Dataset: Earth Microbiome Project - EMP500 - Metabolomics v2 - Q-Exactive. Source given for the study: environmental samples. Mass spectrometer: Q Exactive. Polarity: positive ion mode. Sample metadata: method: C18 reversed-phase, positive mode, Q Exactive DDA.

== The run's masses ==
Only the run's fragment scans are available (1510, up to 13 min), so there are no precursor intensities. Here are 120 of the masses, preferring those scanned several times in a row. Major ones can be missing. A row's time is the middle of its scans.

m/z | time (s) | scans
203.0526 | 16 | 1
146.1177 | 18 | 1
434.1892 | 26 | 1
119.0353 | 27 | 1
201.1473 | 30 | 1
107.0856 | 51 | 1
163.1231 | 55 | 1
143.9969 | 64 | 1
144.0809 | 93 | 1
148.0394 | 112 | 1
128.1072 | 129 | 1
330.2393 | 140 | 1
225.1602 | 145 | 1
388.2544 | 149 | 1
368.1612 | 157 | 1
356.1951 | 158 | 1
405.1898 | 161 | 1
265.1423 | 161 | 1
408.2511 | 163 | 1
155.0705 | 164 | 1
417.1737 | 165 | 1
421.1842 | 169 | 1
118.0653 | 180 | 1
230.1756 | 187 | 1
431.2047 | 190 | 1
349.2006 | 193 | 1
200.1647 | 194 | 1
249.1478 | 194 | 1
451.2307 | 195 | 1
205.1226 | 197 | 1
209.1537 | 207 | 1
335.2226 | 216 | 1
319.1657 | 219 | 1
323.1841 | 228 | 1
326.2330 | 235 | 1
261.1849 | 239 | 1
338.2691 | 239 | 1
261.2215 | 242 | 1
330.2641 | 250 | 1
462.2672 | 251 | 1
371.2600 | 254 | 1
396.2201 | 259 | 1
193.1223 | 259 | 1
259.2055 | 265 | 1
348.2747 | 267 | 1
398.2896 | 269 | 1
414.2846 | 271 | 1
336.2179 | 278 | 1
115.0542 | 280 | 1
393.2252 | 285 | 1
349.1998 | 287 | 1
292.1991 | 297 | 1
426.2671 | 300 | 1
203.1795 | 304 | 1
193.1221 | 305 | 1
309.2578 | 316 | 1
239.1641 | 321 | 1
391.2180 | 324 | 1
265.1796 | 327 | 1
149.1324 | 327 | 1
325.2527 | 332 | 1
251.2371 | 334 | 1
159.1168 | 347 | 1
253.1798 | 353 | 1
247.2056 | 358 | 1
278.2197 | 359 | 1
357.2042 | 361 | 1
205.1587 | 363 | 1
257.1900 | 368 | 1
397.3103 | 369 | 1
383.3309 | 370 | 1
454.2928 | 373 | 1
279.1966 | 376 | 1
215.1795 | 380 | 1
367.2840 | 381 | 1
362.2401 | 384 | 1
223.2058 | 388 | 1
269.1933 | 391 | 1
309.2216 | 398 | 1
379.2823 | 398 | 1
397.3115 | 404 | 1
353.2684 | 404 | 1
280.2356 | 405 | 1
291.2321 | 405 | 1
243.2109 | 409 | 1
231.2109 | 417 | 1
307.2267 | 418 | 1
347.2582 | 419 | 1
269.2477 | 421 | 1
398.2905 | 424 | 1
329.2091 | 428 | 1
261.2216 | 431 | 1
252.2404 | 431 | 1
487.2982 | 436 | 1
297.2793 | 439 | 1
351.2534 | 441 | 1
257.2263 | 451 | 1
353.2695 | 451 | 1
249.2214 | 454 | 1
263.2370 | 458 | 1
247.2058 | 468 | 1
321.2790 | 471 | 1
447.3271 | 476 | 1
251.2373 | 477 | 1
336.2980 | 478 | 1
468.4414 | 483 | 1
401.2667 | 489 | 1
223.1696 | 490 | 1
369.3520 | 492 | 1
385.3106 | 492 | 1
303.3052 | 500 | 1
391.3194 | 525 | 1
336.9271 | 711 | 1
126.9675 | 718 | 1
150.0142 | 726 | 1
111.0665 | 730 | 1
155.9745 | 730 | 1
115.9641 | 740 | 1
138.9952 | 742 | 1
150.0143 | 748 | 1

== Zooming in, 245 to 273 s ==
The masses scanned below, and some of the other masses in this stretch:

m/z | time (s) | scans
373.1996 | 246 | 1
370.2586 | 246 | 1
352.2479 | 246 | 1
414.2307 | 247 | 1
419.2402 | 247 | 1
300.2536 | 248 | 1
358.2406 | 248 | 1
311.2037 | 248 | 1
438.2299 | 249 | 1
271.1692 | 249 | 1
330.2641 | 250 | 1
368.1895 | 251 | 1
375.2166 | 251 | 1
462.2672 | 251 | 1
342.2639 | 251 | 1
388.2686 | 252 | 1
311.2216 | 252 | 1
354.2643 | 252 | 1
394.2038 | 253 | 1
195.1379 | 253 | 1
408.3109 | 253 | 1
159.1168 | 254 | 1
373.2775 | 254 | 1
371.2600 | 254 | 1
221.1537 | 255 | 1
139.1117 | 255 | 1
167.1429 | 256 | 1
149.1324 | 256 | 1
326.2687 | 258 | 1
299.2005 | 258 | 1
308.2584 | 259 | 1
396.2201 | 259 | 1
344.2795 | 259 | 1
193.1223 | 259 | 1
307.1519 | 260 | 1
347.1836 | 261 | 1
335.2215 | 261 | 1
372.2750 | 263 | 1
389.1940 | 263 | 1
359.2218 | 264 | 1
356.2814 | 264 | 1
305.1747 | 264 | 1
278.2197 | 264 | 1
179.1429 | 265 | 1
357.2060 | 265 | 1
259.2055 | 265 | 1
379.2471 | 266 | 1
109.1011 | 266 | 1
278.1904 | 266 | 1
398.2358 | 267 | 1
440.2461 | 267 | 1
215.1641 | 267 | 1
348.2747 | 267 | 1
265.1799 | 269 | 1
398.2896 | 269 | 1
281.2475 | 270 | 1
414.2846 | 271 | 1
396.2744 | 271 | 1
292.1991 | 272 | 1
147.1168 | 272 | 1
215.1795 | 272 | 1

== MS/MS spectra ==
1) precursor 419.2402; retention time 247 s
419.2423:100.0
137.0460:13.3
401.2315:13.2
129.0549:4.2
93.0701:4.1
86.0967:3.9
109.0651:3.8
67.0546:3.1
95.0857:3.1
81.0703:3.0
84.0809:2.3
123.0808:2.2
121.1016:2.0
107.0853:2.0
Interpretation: Ranked ion formulas (unconfirmed): C20H31N6O4+ 0.56. The first would be C20H30N6O4 as [M+H]+. Under C20H31N6O4+: fragment formulas: 401.2315 C20H29N6O3+, 137.0460 C5H5N4O+, 129.0549 C6H9O3+, 123.0808 C8H11O+, 109.0651 C7H9O+, 107.0853 C8H11+, 95.0857 C7H11+, 93.0701 C7H9+, 86.0967 C5H12N+, 84.0809 C5H10N+, 81.0703 C6H9+, 67.0546 C5H7+. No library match.

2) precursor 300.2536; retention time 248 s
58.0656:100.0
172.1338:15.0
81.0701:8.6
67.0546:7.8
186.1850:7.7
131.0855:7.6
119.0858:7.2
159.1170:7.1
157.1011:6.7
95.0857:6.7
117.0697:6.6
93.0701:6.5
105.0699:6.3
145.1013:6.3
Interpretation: Tentative composition C17H34NO3+. Confidence 0.84.
Peak formulas, by exact mass:
- 186.1850 C11H24NO+
- 172.1338 C9H18NO2+
- 157.1011 C12H13+
- 119.0858 C9H11+
- 117.0697 C9H9+
- 105.0699 C8H9+
- 95.0857 C7H11+
- 93.0701 C7H9+
- 81.0701 C6H9+
- 67.0546 C5H7+
- 58.0656 C3H8N+

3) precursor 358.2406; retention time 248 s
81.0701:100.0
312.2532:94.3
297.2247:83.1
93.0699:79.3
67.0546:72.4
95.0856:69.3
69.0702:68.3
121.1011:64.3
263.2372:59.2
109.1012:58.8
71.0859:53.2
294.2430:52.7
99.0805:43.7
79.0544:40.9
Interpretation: Ranked ion formulas (unconfirmed): C19H36NO3S+ 0.84. The first would be C19H35NO3S as [M+H]+. Under C19H36NO3S+: peaks explained: 312.2532 C18H34NO3+, 297.2247 C18H33OS+, 294.2430 C18H32NO2+, 263.2372 C18H31O+, 109.1012 C8H13+, 99.0805 C6H11O+, 95.0856 C7H11+, 93.0699 C7H9+, 81.0701 C6H9+, 79.0544 C6H7+, 71.0859 C5H11+, 69.0702 C5H9+, 67.0546 C5H7+. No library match.

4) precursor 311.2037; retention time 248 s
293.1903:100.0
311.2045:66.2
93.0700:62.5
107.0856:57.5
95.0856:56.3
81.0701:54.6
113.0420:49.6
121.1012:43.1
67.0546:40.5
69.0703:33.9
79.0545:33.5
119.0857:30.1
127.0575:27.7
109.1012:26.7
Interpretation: Tentative composition C18H31O2S+. Confidence 0.61.
Peak formulas, by exact mass:
- 311.2045 C18H31O2S+ (precursor)
- 127.0575 C7H11S+
- 119.0857 C9H11+
- 113.0420 C6H9S+
- 109.1012 C8H13+
- 107.0856 C8H11+
- 95.0856 C7H11+
- 93.0700 C7H9+
- 81.0701 C6H9+
- 79.0545 C6H7+
- 69.0703 C5H9+
- 67.0546 C5H7+

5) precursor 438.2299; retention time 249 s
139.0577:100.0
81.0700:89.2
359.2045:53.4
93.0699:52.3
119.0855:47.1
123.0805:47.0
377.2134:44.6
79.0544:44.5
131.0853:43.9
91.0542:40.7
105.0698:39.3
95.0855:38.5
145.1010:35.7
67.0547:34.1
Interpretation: Fragments with one fitting formula: 123.0805 C8H11O+, 119.0855 C9H11+, 105.0698 C8H9+, 95.0855 C7H11+, 93.0699 C7H9+, 91.0542 C7H7+, 81.0700 C6H9+, 79.0544 C6H7+, 67.0547 C5H7+. Often a marker: 91.0542 (benzyl or tropylium); isomers are possible. Ranked ion formulas (unconfirmed): C23H36NO5S+ 0.34. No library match.

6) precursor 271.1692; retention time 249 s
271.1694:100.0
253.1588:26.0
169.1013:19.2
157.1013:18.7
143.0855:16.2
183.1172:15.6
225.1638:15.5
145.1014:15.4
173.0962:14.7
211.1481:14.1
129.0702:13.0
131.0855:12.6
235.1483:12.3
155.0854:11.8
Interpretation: Composition C18H23O2+; not identified further. Confidence 1.00.
Peak formulas, by exact mass:
- 271.1694 C18H23O2+ (precursor)
- 253.1588 C18H21O+ loss of H2O
- 235.1483 C18H19+ loss of 2 H2O
- 225.1638 C17H21+ loss of CH2O2
- 211.1481 C16H19+ loss of C2H4O2
- 183.1172 C14H15+ loss of C4H8O2
- 173.0962 C12H13O+ loss of C6H10O
- 169.1013 C13H13+
- 157.1013 C12H13+
- 155.0854 C12H11+
- 143.0855 C11H11+
- 129.0702 C10H9+

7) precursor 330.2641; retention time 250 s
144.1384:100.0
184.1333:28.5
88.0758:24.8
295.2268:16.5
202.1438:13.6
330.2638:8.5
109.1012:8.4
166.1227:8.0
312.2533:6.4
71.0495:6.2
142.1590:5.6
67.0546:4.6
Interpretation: Tentative composition C18H36NO4+. Confidence 0.88.
Peak formulas, by exact mass:
- 330.2638 C18H36NO4+ (precursor)
- 312.2533 C18H34NO3+ loss of H2O
- 295.2268 C18H31O3+ loss of H2O + NH3
- 202.1438 C10H20NO3+
- 184.1333 C10H18NO2+
- 166.1227 C10H16NO+
- 144.1384 C8H18NO+
- 142.1590 C9H20N+
- 109.1012 C8H13+
- 88.0758 C4H10NO+
- 71.0495 C4H7O+
- 67.0546 C5H7+

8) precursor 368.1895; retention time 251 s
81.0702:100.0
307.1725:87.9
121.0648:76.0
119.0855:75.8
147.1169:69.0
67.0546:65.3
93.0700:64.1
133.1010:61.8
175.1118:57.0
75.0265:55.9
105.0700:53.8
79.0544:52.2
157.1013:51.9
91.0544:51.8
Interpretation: Tentative composition C19H30NO4S+. Confidence 0.54.
Peak formulas, by exact mass:
- 307.1725 C18H27O2S+ loss of CH3NO2
- 175.1118 C12H15O+
- 157.1013 C12H13+
- 121.0648 C8H9O+
- 119.0855 C9H11+
- 105.0700 C8H9+
- 93.0700 C7H9+
- 91.0544 C7H7+
- 81.0702 C6H9+
- 79.0544 C6H7+
- 75.0265 C3H7S+
- 67.0546 C5H7+

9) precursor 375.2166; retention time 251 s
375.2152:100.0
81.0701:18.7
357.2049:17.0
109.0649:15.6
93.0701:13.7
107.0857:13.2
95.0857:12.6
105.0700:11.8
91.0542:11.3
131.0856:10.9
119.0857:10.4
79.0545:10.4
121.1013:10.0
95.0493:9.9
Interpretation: C22H31O5+; most likely C22H30O5 as [M+H]+. No structure assigned. Confidence 0.76.
Peak formulas, by exact mass:
- 375.2152 C22H31O5+ (precursor)
- 357.2049 C22H29O4+ loss of H2O
- 119.0857 C9H11+
- 109.0649 C7H9O+
- 107.0857 C8H11+
- 105.0700 C8H9+
- 95.0857 C7H11+
- 95.0493 C6H7O+
- 93.0701 C7H9+
- 91.0542 C7H7+
- 81.0701 C6H9+
- 79.0545 C6H7+

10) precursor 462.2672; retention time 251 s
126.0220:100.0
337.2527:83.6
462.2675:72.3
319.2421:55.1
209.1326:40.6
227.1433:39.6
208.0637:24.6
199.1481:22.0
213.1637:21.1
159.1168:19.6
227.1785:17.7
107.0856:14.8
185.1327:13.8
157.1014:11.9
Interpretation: Tentative composition C26H40NO4S+. Confidence 0.64.
Peak formulas, by exact mass:
- 462.2675 C26H40NO4S+ (precursor)
- 337.2527 C24H33O+
- 319.2421 C24H31+
- 227.1433 C16H19O+
- 213.1637 C16H21+
- 209.1326 C16H17+
- 208.0637 C7H14NO4S+
- 199.1481 C15H19+
- 185.1327 C14H17+
- 157.1014 C12H13+
- 126.0220 C2H8NO3S+
- 107.0856 C8H11+

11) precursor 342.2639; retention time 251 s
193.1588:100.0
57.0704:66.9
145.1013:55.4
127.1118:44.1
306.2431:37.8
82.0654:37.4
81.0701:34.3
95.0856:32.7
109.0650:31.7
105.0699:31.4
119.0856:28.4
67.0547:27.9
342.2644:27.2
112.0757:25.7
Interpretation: Composition C19H36NO4+; not identified further. Confidence 0.99.
Peak formulas, by exact mass:
- 342.2644 C19H36NO4+ (precursor)
- 306.2431 C19H32NO2+ loss of 2 H2O
- 193.1588 C13H21O+
- 127.1118 C8H15O+
- 119.0856 C9H11+
- 112.0757 C6H10NO+
- 109.0650 C7H9O+
- 105.0699 C8H9+
- 95.0856 C7H11+
- 82.0654 C5H8N+
- 81.0701 C6H9+
- 67.0547 C5H7+
- 57.0704 C4H9+

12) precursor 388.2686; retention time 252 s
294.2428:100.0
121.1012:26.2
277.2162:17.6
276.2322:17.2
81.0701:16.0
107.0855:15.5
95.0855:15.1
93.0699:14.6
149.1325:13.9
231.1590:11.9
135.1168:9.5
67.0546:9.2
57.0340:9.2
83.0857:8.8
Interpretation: Composition C20H38NO6+; not identified further. Confidence 0.90.
Peak formulas, by exact mass:
- 294.2428 C18H32NO2+ loss of C2H6O4
- 277.2162 C18H29O2+
- 276.2322 C18H30NO+
- 231.1590 C12H23O4+
- 149.1325 C11H17+
- 107.0855 C8H11+
- 95.0855 C7H11+
- 93.0699 C7H9+
- 83.0857 C6H11+
- 81.0701 C6H9+
- 67.0546 C5H7+
- 57.0340 C3H5O+

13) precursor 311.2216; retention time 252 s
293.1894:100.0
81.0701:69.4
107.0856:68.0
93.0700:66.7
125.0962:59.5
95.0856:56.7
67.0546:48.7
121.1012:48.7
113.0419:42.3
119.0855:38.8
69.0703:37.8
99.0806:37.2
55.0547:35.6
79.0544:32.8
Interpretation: Composition C18H31O4+; not identified further. Confidence 1.00. Class: Fatty Acyls.
Peak formulas, by exact mass:
- 125.0962 C8H13O+
- 119.0855 C9H11+
- 107.0856 C8H11+
- 99.0806 C6H11O+
- 95.0856 C7H11+
- 93.0700 C7H9+
- 81.0701 C6H9+
- 79.0544 C6H7+
- 69.0703 C5H9+
- 67.0546 C5H7+
- 55.0547 C4H7+

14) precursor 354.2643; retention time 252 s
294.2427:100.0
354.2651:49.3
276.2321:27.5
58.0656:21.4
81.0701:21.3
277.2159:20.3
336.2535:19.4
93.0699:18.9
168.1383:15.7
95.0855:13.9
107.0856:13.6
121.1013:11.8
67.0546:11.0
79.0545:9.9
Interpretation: Composition C20H36NO4+; not identified further. Confidence 1.00.
Peak formulas, by exact mass:
- 354.2651 C20H36NO4+ (precursor)
- 336.2535 C20H34NO3+ loss of H2O
- 294.2427 C18H32NO2+ loss of C2H4O2
- 277.2159 C18H29O2+ loss of C2H7NO2
- 276.2321 C18H30NO+ loss of C2H6O3
- 168.1383 C10H18NO+
- 107.0856 C8H11+
- 95.0855 C7H11+
- 93.0699 C7H9+
- 81.0701 C6H9+
- 79.0545 C6H7+
- 67.0546 C5H7+
- 58.0656 C3H8N+

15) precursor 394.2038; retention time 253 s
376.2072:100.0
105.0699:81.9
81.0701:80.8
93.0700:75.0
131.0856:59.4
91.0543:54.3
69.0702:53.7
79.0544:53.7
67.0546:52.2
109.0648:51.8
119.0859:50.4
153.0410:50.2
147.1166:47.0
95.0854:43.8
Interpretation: Fragments with one fitting formula: 119.0859 C9H11+, 109.0648 C7H9O+, 105.0699 C8H9+, 95.0854 C7H11+, 93.0700 C7H9+, 91.0543 C7H7+, 81.0701 C6H9+, 79.0544 C6H7+, 69.0702 C5H9+, 67.0546 C5H7+. Often a marker: 91.0543 (benzyl or tropylium); isomers are possible. No confident formula. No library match.

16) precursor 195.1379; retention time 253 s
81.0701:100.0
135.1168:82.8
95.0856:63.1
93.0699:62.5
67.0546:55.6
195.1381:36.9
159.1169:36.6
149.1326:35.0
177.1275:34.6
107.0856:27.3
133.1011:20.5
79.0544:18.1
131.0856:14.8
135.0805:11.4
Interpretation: Composition C12H19O2+; not identified further. Confidence 1.00.
Peak formulas, by exact mass:
- 195.1381 C12H19O2+ (precursor)
- 177.1275 C12H17O+ loss of H2O
- 149.1326 C11H17+ loss of CH2O2
- 135.0805 C9H11O+ loss of C3H8O
- 107.0856 C8H11+ loss of C4H8O2
- 95.0856 C7H11+
- 93.0699 C7H9+
- 81.0701 C6H9+
- 79.0544 C6H7+
- 67.0546 C5H7+

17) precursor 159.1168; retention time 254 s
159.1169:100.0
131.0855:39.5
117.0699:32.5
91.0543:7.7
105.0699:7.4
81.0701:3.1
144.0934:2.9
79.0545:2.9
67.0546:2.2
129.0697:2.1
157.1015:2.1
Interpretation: Composition C12H15+; not identified further. Confidence 1.00.
Peak formulas, by exact mass:
- 129.0697 C10H9+ loss of C2H6
- 117.0699 C9H9+ loss of C3H6
- 105.0699 C8H9+ loss of C4H6
- 91.0543 C7H7+ loss of C5H8
- 81.0701 C6H9+ loss of C6H6
- 79.0545 C6H7+ loss of C6H8
- 67.0546 C5H7+ loss of C7H8

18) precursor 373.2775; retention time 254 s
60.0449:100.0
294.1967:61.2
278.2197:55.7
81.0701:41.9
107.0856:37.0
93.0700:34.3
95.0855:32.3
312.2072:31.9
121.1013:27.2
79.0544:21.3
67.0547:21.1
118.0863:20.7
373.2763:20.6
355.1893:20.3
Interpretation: Tentative composition C20H38NO5+. What was isolated is the M+1 isotope of that ion. Confidence 0.69.

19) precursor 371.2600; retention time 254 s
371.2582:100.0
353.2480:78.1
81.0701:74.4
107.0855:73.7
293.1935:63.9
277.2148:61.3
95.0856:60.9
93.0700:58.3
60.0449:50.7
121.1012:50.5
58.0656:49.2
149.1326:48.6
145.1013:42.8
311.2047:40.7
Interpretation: C24H35O3+; most likely C24H38O5 as [M+H-2H2O]+. No structure assigned. Confidence 0.75. Class: Steroids and steroid derivatives. A better scan would help confirm this.
Peak formulas, by exact mass:
- 371.2582 C24H35O3+ (precursor)
- 353.2480 C24H33O2+ loss of H2O
- 149.1326 C11H17+
- 107.0855 C8H11+
- 95.0856 C7H11+
- 93.0700 C7H9+
- 81.0701 C6H9+

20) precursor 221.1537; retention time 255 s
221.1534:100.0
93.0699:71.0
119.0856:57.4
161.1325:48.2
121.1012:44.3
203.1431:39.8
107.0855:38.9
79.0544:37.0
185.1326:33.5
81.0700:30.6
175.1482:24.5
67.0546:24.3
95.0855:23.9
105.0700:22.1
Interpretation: Composition C14H21O2+; not identified further. Confidence 1.00.
Peak formulas, by exact mass:
- 221.1534 C14H21O2+ (precursor)
- 203.1431 C14H19O+ loss of H2O
- 185.1326 C14H17+ loss of 2 H2O
- 175.1482 C13H19+ loss of CH2O2
- 161.1325 C12H17+ loss of C2H4O2
- 119.0856 C9H11+
- 107.0855 C8H11+
- 105.0700 C8H9+
- 95.0855 C7H11+
- 93.0699 C7H9+
- 81.0700 C6H9+
- 79.0544 C6H7+
- 67.0546 C5H7+

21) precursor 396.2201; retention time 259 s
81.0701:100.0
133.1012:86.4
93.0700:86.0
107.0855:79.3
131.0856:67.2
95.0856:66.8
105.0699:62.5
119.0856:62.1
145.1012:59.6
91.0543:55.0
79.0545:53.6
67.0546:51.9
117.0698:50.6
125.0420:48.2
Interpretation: Tentative composition C21H34NO4S+. Confidence 0.81.
Peak formulas, by exact mass:
- 125.0420 C7H9S+
- 119.0856 C9H11+
- 117.0698 C9H9+
- 107.0855 C8H11+
- 105.0699 C8H9+
- 95.0856 C7H11+
- 93.0700 C7H9+
- 91.0543 C7H7+
- 81.0701 C6H9+
- 79.0545 C6H7+
- 67.0546 C5H7+

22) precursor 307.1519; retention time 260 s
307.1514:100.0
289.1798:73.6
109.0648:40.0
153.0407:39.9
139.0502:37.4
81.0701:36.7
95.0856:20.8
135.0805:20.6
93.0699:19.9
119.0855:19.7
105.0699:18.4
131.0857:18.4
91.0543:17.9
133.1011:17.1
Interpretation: Tentative composition C15H24NaO5+. Confidence 0.73.
Peak formulas, by exact mass:
- 307.1514 C15H24NaO5+ (precursor)
- 135.0805 C9H11O+
- 119.0855 C9H11+
- 109.0648 C7H9O+
- 105.0699 C8H9+
- 95.0856 C7H11+
- 93.0699 C7H9+
- 91.0543 C7H7+
- 81.0701 C6H9+

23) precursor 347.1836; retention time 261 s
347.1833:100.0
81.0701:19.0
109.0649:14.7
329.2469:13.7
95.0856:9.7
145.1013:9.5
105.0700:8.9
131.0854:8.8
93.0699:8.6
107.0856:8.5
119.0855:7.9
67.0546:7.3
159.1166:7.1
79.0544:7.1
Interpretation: C18H28NaO5+; most likely C18H28O5 as [M+Na]+. No structure assigned. Confidence 0.76.
Peak formulas, by exact mass:
- 347.1833 C18H28NaO5+ (precursor)
- 119.0855 C9H11+
- 109.0649 C7H9O+
- 107.0856 C8H11+
- 105.0700 C8H9+
- 95.0856 C7H11+
- 93.0699 C7H9+
- 81.0701 C6H9+
- 79.0544 C6H7+
- 67.0546 C5H7+

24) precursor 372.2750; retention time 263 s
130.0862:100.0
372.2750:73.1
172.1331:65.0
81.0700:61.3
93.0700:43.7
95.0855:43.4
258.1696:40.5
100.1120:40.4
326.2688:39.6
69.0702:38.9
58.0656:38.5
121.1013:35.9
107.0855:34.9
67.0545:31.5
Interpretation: Composition C20H38NO5+; not identified further. Confidence 0.96.
Peak formulas, by exact mass:
- 372.2750 C20H38NO5+ (precursor)
- 326.2688 C19H36NO3+ loss of CH2O2
- 258.1696 C13H24NO4+
- 172.1331 C9H18NO2+
- 130.0862 C6H12NO2+
- 107.0855 C8H11+
- 100.1120 C6H14N+
- 95.0855 C7H11+
- 93.0700 C7H9+
- 81.0700 C6H9+
- 69.0702 C5H9+
- 67.0545 C5H7+
- 58.0656 C3H8N+
Possible structures for C20H37NO5 [M+H]+ (probability):
- CC1NC(C2CCC(CCCCCC(O)CC(=O)O)C(O)C2)CCC1O (0.06)
- CC1NC(CC(CC=O)CCCCCCCC(O)CC(=O)O)CCC1O (0.05)
- none of these (0.89)

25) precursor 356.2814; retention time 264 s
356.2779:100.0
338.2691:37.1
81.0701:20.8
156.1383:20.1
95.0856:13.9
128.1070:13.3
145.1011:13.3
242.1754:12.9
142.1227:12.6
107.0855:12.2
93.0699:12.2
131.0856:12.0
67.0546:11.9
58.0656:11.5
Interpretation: Fragments with one fitting formula: 156.1383 C9H18NO+, 142.1227 C8H16NO+, 128.1070 C7H14NO+, 107.0855 C8H11+, 95.0856 C7H11+, 93.0699 C7H9+, 81.0701 C6H9+, 67.0546 C5H7+, 58.0656 C3H8N+. No confident formula. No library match. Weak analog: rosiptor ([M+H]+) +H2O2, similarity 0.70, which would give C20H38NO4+.

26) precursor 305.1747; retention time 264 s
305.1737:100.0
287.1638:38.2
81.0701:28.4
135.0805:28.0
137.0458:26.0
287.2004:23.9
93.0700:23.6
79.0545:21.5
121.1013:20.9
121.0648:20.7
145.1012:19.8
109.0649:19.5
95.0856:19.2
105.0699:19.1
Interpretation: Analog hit: 12,15-dihydroxy-7-methyl-8-oxabicyclo[11.3.0]hexadeca-2,10-dien-9-one | CC1CCCC=CC2CC(O)CC2C(O)C=CC(=O)O1 | [M+H-H2O]+ | delta +42.0106 | +C2H2O. That gives C18H25O4+. The link is tentative.
Peak formulas, by exact mass:
- 305.1737 C18H25O4+ (precursor)
- 287.1638 C18H23O3+ loss of H2O
- 135.0805 C9H11O+
- 121.0648 C8H9O+
- 109.0649 C7H9O+
- 105.0699 C8H9+
- 95.0856 C7H11+
- 93.0700 C7H9+
- 81.0701 C6H9+
- 79.0545 C6H7+

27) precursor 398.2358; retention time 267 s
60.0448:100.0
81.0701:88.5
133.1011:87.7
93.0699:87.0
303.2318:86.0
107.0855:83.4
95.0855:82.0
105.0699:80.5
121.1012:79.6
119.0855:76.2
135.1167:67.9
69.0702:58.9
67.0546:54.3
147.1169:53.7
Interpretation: Tentative composition C21H36NO4S+. Confidence 0.83.
Peak formulas, by exact mass:
- 303.2318 C20H31O2+ loss of CH5NO2S
- 119.0855 C9H11+
- 107.0855 C8H11+
- 105.0699 C8H9+
- 95.0855 C7H11+
- 93.0699 C7H9+
- 81.0701 C6H9+
- 69.0702 C5H9+
- 67.0546 C5H7+
- 60.0448 C2H6NO+

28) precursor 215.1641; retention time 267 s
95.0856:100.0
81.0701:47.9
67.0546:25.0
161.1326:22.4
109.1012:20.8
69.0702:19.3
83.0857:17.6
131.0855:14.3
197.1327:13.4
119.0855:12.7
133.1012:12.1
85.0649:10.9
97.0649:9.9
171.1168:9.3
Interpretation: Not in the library, but it fragments like 10-Hydroxydecanoic acid (O=C(O)CCCCCCCCCO) offset by +26.0157 = +C2H2. Ion C12H23O3+, neutral C12H22O3. The formula is firmer than the structure.
Peak formulas, by exact mass:
- 161.1326 C12H17+ loss of 3 H2O
- 119.0855 C9H11+
- 109.1012 C8H13+
- 97.0649 C6H9O+
- 95.0856 C7H11+
- 85.0649 C5H9O+
- 83.0857 C6H11+
- 81.0701 C6H9+
- 69.0702 C5H9+
- 67.0546 C5H7+

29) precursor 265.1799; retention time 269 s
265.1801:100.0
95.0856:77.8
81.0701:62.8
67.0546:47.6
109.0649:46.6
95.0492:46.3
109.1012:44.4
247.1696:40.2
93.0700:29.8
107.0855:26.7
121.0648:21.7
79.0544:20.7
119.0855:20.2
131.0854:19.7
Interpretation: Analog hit: FA 18:3;O2 | [M+H-H2O]+ | delta -28.0313 | -C2H4. That gives C16H25O3+. The formula is firmer than the structure.
Peak formulas, by exact mass:
- 265.1801 C16H25O3+ (precursor)
- 247.1696 C16H23O2+ loss of H2O
- 121.0648 C8H9O+
- 119.0855 C9H11+
- 109.1012 C8H13+
- 109.0649 C7H9O+
- 107.0855 C8H11+
- 95.0856 C7H11+
- 95.0492 C6H7O+
- 93.0700 C7H9+
- 81.0701 C6H9+
- 79.0544 C6H7+
- 67.0546 C5H7+

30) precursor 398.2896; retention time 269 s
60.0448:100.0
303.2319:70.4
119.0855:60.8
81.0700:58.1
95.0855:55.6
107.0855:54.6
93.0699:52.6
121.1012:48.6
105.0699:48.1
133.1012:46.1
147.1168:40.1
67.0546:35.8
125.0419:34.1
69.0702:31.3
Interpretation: Tentative composition C22H40NO5+. Confidence 0.67.
Peak formulas, by exact mass:
- 303.2319 C20H31O2+
- 119.0855 C9H11+
- 107.0855 C8H11+
- 105.0699 C8H9+
- 95.0855 C7H11+
- 93.0699 C7H9+
- 81.0700 C6H9+
- 69.0702 C5H9+
- 67.0546 C5H7+
- 60.0448 C2H6NO+

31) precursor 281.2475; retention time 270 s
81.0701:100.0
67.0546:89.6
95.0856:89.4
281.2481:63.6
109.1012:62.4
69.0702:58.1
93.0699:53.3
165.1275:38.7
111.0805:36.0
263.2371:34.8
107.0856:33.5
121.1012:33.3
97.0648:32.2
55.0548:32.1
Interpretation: A weak lead: FA 18:1;O, C18H34O3, [M+H-H2O]+. Confidence 0.55.
Peak formulas, by exact mass:
- 281.2481 C18H33O2+ (precursor)
- 263.2371 C18H31O+ loss of H2O
- 165.1275 C11H17O+
- 111.0805 C7H11O+
- 109.1012 C8H13+
- 107.0856 C8H11+
- 97.0648 C6H9O+
- 95.0856 C7H11+
- 93.0699 C7H9+
- 81.0701 C6H9+
- 69.0702 C5H9+
- 67.0546 C5H7+
- 55.0548 C4H7+

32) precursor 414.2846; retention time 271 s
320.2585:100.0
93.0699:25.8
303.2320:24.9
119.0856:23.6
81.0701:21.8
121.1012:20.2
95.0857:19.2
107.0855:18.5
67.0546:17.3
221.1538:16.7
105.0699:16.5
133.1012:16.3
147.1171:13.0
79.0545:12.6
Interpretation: Tentative composition C22H40NO6+. Confidence 0.72.
Peak formulas, by exact mass:
- 320.2585 C20H34NO2+ loss of C2H6O4
- 303.2320 C20H31O2+
- 221.1538 C14H21O2+
- 119.0856 C9H11+
- 107.0855 C8H11+
- 105.0699 C8H9+
- 95.0857 C7H11+
- 93.0699 C7H9+
- 81.0701 C6H9+
- 79.0545 C6H7+
- 67.0546 C5H7+

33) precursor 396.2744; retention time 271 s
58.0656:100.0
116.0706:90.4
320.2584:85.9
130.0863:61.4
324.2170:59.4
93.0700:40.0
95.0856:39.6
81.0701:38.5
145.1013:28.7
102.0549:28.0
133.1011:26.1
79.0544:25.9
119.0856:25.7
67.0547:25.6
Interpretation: C22H38NO5+; most likely C22H37NO5 as [M+H]+. No structure assigned. Confidence 0.82.
Peak formulas, by exact mass:
- 324.2170 C18H30NO4+ loss of C4H8O
- 320.2584 C20H34NO2+ loss of C2H4O3
- 130.0863 C6H12NO2+
- 119.0856 C9H11+
- 116.0706 C5H10NO2+
- 102.0549 C4H8NO2+
- 95.0856 C7H11+
- 93.0700 C7H9+
- 81.0701 C6H9+
- 79.0544 C6H7+
- 67.0547 C5H7+
- 58.0656 C3H8N+

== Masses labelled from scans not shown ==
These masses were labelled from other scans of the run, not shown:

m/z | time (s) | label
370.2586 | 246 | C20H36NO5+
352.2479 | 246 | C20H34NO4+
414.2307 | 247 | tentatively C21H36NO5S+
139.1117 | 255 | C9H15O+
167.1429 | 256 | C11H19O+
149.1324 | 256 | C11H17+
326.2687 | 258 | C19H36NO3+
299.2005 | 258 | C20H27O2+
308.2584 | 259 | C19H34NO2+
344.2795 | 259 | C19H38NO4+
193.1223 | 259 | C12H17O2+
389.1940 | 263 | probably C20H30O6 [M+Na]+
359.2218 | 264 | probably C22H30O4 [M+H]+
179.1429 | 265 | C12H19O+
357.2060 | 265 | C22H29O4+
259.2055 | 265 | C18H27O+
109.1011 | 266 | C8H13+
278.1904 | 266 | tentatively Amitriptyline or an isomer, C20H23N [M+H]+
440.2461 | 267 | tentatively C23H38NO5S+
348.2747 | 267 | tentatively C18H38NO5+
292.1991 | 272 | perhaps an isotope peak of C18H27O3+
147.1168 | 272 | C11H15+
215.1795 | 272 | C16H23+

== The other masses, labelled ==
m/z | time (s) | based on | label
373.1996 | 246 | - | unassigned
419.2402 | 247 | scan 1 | unassigned
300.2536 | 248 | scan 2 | tentatively C17H34NO3+
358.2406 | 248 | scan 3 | unassigned
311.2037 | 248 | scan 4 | tentatively C18H31O2S+
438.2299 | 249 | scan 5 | unassigned
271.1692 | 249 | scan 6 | C18H23O2+
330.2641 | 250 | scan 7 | tentatively C18H36NO4+
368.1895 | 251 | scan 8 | tentatively C19H30NO4S+
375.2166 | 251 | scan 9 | probably C22H30O5 [M+H]+
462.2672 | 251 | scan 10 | tentatively C26H40NO4S+
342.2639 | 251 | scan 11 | C19H36NO4+
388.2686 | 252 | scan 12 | C20H38NO6+
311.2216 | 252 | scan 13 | C18H31O4+
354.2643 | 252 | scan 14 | C20H36NO4+
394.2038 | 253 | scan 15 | unassigned
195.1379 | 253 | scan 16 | C12H19O2+
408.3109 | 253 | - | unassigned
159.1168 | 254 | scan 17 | C12H15+
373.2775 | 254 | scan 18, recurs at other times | perhaps an isotope peak of C20H38NO5+ (perhaps background, or a peak's tail)
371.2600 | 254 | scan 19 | probably C24H38O5 [M+H-2H2O]+
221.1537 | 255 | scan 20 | C14H21O2+
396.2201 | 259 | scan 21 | tentatively C21H34NO4S+
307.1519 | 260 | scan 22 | tentatively C15H24NaO5+
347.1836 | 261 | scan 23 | probably C18H28O5 [M+Na]+
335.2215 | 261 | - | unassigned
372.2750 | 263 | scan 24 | C20H38NO5+
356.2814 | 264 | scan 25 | unassigned
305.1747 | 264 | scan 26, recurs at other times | C18H25O4+ (perhaps background, or a peak's tail)
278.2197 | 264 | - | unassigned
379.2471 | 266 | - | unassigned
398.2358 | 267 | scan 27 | tentatively C21H36NO4S+
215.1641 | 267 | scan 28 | C12H23O3+
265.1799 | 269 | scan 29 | C16H25O3+
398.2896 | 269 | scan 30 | tentatively C22H40NO5+
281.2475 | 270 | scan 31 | tentatively FA 18:1;O, C18H34O3 [M+H-H2O]+
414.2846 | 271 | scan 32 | tentatively C22H40NO6+
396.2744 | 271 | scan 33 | probably C22H37NO5 [M+H]+